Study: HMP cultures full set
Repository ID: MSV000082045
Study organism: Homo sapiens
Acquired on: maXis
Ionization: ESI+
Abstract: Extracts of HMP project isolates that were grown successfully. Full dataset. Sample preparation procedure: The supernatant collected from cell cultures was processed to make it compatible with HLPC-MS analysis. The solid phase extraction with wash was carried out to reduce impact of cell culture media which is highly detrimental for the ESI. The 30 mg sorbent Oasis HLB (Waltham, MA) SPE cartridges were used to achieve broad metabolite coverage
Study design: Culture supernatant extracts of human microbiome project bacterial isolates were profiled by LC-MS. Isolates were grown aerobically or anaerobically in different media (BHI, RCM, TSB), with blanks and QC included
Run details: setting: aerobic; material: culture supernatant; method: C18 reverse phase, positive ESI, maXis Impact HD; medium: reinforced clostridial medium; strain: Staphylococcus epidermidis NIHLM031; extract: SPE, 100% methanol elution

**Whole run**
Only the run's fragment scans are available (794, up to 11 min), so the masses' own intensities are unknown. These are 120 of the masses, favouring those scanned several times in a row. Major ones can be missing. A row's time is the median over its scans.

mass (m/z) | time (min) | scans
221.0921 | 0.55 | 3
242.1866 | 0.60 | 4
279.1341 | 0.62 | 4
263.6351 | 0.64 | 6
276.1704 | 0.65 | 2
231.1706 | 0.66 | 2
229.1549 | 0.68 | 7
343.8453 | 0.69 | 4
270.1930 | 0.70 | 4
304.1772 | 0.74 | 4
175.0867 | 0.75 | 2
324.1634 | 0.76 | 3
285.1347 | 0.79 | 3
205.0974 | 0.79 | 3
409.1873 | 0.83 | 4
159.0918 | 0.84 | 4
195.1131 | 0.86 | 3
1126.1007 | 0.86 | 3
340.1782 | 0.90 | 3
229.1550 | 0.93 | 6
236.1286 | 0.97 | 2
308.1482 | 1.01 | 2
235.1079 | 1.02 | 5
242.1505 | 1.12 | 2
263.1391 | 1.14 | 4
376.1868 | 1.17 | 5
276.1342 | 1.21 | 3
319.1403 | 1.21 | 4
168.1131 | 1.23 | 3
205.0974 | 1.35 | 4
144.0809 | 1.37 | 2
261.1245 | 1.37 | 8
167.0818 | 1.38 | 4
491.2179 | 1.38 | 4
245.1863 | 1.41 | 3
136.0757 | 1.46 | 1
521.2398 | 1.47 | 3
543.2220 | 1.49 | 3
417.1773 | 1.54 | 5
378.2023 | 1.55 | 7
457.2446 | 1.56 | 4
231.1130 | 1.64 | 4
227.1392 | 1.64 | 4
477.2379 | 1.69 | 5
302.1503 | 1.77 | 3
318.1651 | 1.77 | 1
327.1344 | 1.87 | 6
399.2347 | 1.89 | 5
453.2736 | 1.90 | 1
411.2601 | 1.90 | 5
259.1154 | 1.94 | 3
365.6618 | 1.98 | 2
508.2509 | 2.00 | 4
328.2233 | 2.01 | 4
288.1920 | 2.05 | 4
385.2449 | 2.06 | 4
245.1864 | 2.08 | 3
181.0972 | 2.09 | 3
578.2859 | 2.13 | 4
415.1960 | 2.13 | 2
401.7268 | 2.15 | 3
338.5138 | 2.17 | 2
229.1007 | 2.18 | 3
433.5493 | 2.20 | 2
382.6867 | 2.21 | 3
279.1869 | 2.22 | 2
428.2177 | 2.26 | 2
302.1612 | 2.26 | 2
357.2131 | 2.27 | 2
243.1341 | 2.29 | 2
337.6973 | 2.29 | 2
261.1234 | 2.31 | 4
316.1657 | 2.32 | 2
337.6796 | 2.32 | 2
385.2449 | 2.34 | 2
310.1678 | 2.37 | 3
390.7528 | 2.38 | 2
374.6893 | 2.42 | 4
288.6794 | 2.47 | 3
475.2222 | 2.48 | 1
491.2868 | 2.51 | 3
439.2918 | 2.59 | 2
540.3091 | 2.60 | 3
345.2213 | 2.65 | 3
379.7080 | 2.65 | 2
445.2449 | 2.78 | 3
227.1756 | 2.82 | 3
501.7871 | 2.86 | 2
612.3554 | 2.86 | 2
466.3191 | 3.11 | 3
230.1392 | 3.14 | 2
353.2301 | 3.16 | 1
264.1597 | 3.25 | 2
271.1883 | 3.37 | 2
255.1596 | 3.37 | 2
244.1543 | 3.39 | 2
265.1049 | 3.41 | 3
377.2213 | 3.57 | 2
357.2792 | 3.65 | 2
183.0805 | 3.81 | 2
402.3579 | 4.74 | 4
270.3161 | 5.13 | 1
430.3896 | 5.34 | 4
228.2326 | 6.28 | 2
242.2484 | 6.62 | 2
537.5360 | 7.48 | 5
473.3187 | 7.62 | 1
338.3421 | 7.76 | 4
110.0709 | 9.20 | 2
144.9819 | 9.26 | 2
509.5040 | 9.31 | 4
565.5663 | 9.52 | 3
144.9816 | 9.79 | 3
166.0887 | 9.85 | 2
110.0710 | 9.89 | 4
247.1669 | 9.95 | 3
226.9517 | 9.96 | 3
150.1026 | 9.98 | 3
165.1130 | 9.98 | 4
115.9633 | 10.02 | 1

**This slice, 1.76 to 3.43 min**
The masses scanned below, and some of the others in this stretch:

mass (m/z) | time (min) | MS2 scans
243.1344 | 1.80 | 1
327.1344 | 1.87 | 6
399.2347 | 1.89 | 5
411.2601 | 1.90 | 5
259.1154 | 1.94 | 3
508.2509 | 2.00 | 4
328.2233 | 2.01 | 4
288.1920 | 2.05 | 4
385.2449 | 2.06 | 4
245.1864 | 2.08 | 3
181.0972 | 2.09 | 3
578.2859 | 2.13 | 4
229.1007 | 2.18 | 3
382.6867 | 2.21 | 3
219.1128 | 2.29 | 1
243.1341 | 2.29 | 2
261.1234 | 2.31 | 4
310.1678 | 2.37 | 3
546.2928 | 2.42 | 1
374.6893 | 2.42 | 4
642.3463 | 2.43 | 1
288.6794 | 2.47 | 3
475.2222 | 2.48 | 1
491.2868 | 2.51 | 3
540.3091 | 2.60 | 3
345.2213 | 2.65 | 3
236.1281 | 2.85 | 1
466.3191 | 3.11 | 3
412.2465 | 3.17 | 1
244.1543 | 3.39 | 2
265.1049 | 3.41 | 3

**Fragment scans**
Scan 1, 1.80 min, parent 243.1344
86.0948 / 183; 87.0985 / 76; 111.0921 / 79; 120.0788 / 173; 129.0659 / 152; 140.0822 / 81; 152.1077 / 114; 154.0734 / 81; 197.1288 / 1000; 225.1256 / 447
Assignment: Ion C11H19N2O4+, likely [M+H]+ of C11H18N2O4; structure open.
Peaks: 111.0921 = C6H11N2+ (C5H8O4 lost); 129.0659 = C5H9N2O2+ (C6H10O2 lost); 152.1077 = C9H14NO+ (C2H5NO3 lost); 197.1288 = C10H17N2O2+ (CH2O2 lost)
Ranked candidates for C11H18N2O4 [M+H]+: CC(C)CC1NC(=O)C(CCC(=O)O)NC1=O 0.06; PyroglutamylIsoleucine, CCC(C)C(NC(=O)C1CCC(=O)N1)C(=O)O 0.04; none of these 0.90

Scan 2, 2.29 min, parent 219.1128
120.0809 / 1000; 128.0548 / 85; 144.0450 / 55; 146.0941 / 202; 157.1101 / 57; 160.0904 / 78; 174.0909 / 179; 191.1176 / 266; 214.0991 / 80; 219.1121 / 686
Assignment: Composition C12H15N2O2+; not identified further. Class: Carboxylic acids and derivatives.
Peaks: 144.0450 = C9H6NO+ (C3H9NO lost); 174.0909 = C11H12NO+ (CH3NO lost); 191.1176 = C11H15N2O+ (CO lost); 219.1121 = C12H15N2O2+ precursor
Ranked candidates for C12H14N2O2 [M+H]+: Cyclo(L-Phe-Ala), CC1NC(=O)C(Cc2ccccc2)NC1=O 0.46; none of these 0.54

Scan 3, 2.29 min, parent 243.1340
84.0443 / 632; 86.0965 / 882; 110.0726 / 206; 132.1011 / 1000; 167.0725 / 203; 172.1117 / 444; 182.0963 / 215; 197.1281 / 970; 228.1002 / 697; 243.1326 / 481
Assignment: Ion C11H19N2O4+, likely [M+H]+ of C11H18N2O4; structure open. Class: Carboxylic acids and derivatives.
Peaks: 84.0443 = C4H6NO+ (C7H13NO3 lost); 86.0965 = C5H12N+ (C6H7NO4 lost); 132.1011 = C6H14NO2+ (C5H5NO2 lost); 197.1281 = C10H17N2O2+ (CH2O2 lost); 243.1326 = C11H19N2O4+ precursor
Ranked candidates for C11H18N2O4 [M+H]+: Pyroglutamylleucine, CC(C)CC(NC(=O)C1CCC(=O)N1)C(=O)O 0.38; 2-[(5-oxopyrrolidine-2-carbonyl)amino]hexanoic acid, CCCCC(NC(=O)C1CCC(=O)N1)C(=O)O 0.06; PyroglutamylIsoleucine, CCC(C)C(NC(=O)C1CCC(=O)N1)C(=O)O 0.05; none of these 0.51

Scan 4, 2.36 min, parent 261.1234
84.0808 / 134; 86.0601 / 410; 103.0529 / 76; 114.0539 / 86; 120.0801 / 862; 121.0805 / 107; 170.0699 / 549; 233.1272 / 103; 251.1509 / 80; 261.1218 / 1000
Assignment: Ion C14H17N2O3+, likely [M+H]+ of C14H16N2O3; structure open.
Peaks: 84.0808 = C5H10N+ (C9H7NO3 lost); 86.0601 = C4H8NO+ (C10H9NO2 lost); 103.0529 = C8H7+ (C6H10N2O3 lost); 114.0539 = C5H8NO2+ (C9H9NO lost); 233.1272 = C13H17N2O2+ (CO lost); 261.1218 = C14H17N2O3+ precursor

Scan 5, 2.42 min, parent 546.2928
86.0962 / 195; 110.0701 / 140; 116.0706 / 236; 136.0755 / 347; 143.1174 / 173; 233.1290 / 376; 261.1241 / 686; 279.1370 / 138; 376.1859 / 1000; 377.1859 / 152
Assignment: Ion C27H40N5O7+, likely [M+H]+ of C27H39N5O7; structure open. Class: Polypeptides.
Peaks: 86.0962 = C5H12N+; 110.0701 = C5H8N3+; 116.0706 = C5H10NO2+; 136.0755 = C8H10NO+; 143.1174 = C7H15N2O+; 233.1290 = C13H17N2O2+; 261.1241 = C14H17N2O3+; 279.1370 = C19H19O2+; 376.1859 = C19H26N3O5+ (C8H14N2O2 lost)
Ranked candidates for C27H39N5O7 [M+H]+: CC(N)C(=O)NC(C(=O)N1CCCC1C(=O)NC(Cc1ccc(O)cc1)C(=O)N1CCCC1C(=O)O)C(C)C 0.09; CCC(C)C(NC(=O)CN)C(=O)N1CCCC1C(=O)NC(Cc1ccc(O)cc1)C(=O)N1CCCC1C(=O)O (in silico) 0.03; none of these 0.88

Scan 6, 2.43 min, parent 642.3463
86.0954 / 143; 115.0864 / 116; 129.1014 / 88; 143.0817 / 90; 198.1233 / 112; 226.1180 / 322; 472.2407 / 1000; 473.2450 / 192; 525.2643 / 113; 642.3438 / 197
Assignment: Ion C28H48N7O10+, likely [M+H]+ of C28H47N7O10; structure open.
Peaks: 86.0954 = C5H12N+; 115.0864 = C5H11N2O+; 129.1014 = C6H13N2O+; 143.0817 = C6H11N2O2+; 198.1233 = C9H16N3O2+; 226.1180 = C10H16N3O3+; 642.3438 = C28H48N7O10+ precursor

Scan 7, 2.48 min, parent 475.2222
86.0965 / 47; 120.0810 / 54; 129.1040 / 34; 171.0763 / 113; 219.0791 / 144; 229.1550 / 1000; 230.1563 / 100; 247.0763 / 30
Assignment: Composition C20H35N4O7S+; not identified further.
Peaks: 86.0965 = C5H12N+; 171.0763 = C7H11N2O3+; 229.1550 = C11H21N2O3+

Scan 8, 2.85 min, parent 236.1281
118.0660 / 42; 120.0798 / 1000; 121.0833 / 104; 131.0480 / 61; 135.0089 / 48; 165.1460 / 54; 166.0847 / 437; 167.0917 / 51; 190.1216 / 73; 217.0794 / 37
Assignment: [M+H]+, C13H17NO3, CCCC(=O)NC(Cc1ccccc1)C(=O)O, Phe-C4:0 [level 2].
Peaks: 131.0480 = C9H7O+ (C4H11NO2 lost); 166.0847 = C9H12NO2+ (*NC(Cc1ccccc1)C(=O)O); 190.1216 = C12H16NO+ (CH2O2 lost)

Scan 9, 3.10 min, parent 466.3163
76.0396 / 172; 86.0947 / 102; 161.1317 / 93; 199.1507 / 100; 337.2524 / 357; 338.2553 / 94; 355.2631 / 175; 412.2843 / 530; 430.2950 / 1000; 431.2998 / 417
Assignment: Level 3: C26H43NO6 | [M+H]+ | glycohyocholic acid or isomer | CC(CCC(=O)NCC(=O)O)C1CCC2C3C(O)C(O)C4CC(O)CCC4(C)C3CCC12C.
Peaks: 76.0396 = C2H6NO2+; 337.2524 = C24H33O+; 355.2631 = C24H35O2+; 412.2843 = C26H38NO3+ (3 H2O lost); 430.2950 = C26H40NO4+ (2 H2O lost)

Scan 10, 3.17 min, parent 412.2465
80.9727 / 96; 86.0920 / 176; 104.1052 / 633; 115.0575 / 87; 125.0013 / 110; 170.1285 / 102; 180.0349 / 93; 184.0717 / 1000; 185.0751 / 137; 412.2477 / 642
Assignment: LPC 10:0, C18H38NO7P, [M+H]+; lysophosphatidylcholine by its class-specific fragments.
Peaks: 80.9727 = H2O3P+; 184.0717 = C5H15NO4P+; 412.2477 = C18H39NO7P+ precursor

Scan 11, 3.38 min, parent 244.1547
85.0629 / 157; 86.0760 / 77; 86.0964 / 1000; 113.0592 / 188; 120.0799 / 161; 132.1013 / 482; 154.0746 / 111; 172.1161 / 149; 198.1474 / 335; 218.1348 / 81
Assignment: Composition C12H22NO4+; not identified further. Class: Carboxylic acids and derivatives.
Peaks: 86.0964 = C5H12N+ (C7H10O4 lost); 113.0592 = C6H9O2+ (C6H13NO2 lost); 132.1013 = C6H14NO2+ (C6H8O2 lost); 198.1474 = C11H20NO2+ (CH2O2 lost)

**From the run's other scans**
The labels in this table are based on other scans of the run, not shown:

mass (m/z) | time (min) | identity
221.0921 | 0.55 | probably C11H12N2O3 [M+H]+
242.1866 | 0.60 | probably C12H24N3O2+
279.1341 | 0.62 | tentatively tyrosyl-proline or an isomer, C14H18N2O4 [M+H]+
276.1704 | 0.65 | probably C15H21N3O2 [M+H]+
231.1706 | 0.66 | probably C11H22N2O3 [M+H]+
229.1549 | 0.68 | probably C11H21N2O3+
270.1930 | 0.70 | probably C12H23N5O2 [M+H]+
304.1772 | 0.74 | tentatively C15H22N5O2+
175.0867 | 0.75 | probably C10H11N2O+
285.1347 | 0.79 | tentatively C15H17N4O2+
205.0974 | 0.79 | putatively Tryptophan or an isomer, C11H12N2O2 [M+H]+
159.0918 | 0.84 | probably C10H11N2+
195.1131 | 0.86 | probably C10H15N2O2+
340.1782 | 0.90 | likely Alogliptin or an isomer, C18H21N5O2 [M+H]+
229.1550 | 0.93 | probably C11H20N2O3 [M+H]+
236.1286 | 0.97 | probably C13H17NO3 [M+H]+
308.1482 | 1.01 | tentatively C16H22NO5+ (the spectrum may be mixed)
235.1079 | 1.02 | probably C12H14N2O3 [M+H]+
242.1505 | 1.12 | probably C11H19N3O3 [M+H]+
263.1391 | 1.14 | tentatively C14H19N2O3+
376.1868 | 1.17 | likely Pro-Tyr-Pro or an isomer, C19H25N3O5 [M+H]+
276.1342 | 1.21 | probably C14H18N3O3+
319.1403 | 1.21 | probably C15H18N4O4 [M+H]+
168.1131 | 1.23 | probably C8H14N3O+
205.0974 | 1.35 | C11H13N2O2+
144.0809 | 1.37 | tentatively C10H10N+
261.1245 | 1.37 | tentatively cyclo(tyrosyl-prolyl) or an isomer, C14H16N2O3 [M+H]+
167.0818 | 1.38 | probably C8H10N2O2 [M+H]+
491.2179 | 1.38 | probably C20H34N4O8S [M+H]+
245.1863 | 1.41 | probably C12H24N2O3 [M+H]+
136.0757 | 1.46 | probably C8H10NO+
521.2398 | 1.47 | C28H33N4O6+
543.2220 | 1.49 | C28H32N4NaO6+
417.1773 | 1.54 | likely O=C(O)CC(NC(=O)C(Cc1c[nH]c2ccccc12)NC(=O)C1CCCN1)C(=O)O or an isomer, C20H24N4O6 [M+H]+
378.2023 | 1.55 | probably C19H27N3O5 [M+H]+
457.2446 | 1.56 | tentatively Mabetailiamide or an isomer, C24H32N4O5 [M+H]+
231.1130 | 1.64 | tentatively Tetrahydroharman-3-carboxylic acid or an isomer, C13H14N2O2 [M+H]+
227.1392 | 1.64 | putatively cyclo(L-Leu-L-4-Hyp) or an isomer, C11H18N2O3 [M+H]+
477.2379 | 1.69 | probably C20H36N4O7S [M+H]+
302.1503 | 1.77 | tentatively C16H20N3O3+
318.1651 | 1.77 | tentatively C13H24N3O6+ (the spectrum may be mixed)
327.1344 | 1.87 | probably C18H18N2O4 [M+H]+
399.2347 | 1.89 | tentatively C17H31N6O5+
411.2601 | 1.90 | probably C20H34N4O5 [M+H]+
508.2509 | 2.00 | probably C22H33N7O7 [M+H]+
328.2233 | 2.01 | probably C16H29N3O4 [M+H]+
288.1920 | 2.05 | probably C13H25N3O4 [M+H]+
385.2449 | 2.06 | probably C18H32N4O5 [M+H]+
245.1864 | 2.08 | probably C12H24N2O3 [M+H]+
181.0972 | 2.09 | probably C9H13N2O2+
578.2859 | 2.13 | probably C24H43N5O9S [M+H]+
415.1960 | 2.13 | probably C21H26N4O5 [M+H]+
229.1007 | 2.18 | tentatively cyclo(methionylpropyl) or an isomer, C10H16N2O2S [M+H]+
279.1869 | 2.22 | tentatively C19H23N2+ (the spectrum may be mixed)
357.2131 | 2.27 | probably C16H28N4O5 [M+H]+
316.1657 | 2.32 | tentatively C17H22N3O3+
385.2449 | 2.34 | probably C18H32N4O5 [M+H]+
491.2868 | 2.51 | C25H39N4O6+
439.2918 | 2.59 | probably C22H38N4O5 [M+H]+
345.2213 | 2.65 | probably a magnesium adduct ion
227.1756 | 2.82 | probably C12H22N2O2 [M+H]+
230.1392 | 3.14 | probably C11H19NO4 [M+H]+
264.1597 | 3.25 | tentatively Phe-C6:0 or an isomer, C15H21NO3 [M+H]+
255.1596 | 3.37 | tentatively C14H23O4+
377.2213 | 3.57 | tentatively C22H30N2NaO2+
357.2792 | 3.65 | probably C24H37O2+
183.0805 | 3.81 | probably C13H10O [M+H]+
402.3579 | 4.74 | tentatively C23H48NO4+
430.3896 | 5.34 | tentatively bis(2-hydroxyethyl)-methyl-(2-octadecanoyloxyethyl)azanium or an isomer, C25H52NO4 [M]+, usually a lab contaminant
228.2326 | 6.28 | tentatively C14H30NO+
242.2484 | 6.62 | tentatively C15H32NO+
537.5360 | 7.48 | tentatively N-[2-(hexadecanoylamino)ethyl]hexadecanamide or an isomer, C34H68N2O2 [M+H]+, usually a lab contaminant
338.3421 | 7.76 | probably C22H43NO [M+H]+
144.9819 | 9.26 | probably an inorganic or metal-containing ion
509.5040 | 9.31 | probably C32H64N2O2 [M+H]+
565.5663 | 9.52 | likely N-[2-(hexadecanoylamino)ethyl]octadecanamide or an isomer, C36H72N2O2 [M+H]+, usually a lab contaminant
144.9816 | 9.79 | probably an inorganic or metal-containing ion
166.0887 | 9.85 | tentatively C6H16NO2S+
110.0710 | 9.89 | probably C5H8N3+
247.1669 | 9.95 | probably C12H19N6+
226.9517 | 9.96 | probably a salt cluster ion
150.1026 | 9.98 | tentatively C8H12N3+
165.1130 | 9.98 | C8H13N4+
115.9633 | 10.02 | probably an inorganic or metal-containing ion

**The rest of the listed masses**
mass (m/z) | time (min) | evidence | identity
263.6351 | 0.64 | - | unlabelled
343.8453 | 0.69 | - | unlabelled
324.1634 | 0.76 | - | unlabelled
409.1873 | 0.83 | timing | probably [2M+H]+ of the molecule that gives 205.0974 (putatively Tryptophan or an isomer)
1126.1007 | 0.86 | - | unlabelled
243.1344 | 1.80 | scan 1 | probably C11H18N2O4 [M+H]+
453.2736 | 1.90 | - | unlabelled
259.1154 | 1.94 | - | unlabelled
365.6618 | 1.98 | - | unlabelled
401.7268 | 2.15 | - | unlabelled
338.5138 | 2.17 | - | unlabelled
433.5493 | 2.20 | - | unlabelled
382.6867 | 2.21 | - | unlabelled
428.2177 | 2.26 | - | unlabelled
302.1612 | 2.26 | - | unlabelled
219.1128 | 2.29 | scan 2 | C12H15N2O2+
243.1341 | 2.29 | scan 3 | probably C11H18N2O4 [M+H]+
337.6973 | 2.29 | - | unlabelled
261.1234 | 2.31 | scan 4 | probably C14H16N2O3 [M+H]+
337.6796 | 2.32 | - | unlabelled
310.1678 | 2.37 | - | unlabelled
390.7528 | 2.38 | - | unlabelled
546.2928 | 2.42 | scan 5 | probably C27H39N5O7 [M+H]+
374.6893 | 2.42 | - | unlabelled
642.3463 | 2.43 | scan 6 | probably C28H47N7O10 [M+H]+
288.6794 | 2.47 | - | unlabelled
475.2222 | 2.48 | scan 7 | C20H35N4O7S+
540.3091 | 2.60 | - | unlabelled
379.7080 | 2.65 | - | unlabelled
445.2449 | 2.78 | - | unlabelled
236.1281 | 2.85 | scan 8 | putatively Phe-C4:0, C13H17NO3 [M+H]+
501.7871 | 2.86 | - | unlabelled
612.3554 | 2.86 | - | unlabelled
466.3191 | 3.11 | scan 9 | tentatively glycohyocholic acid or an isomer, C26H43NO6 [M+H]+
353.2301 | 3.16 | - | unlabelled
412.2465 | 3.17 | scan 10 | LPC 10:0, C18H38NO7P [M+H]+
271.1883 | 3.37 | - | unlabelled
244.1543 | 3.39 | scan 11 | C12H22NO4+
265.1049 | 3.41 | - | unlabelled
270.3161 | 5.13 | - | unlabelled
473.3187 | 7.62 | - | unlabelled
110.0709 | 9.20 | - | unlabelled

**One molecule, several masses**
- At 0.79 min, 2 masses probably come from one molecule, putatively Tryptophan or an isomer (C11H12N2O2): 205.0974 [M+H]+ and 409.1873 [2M+H]+.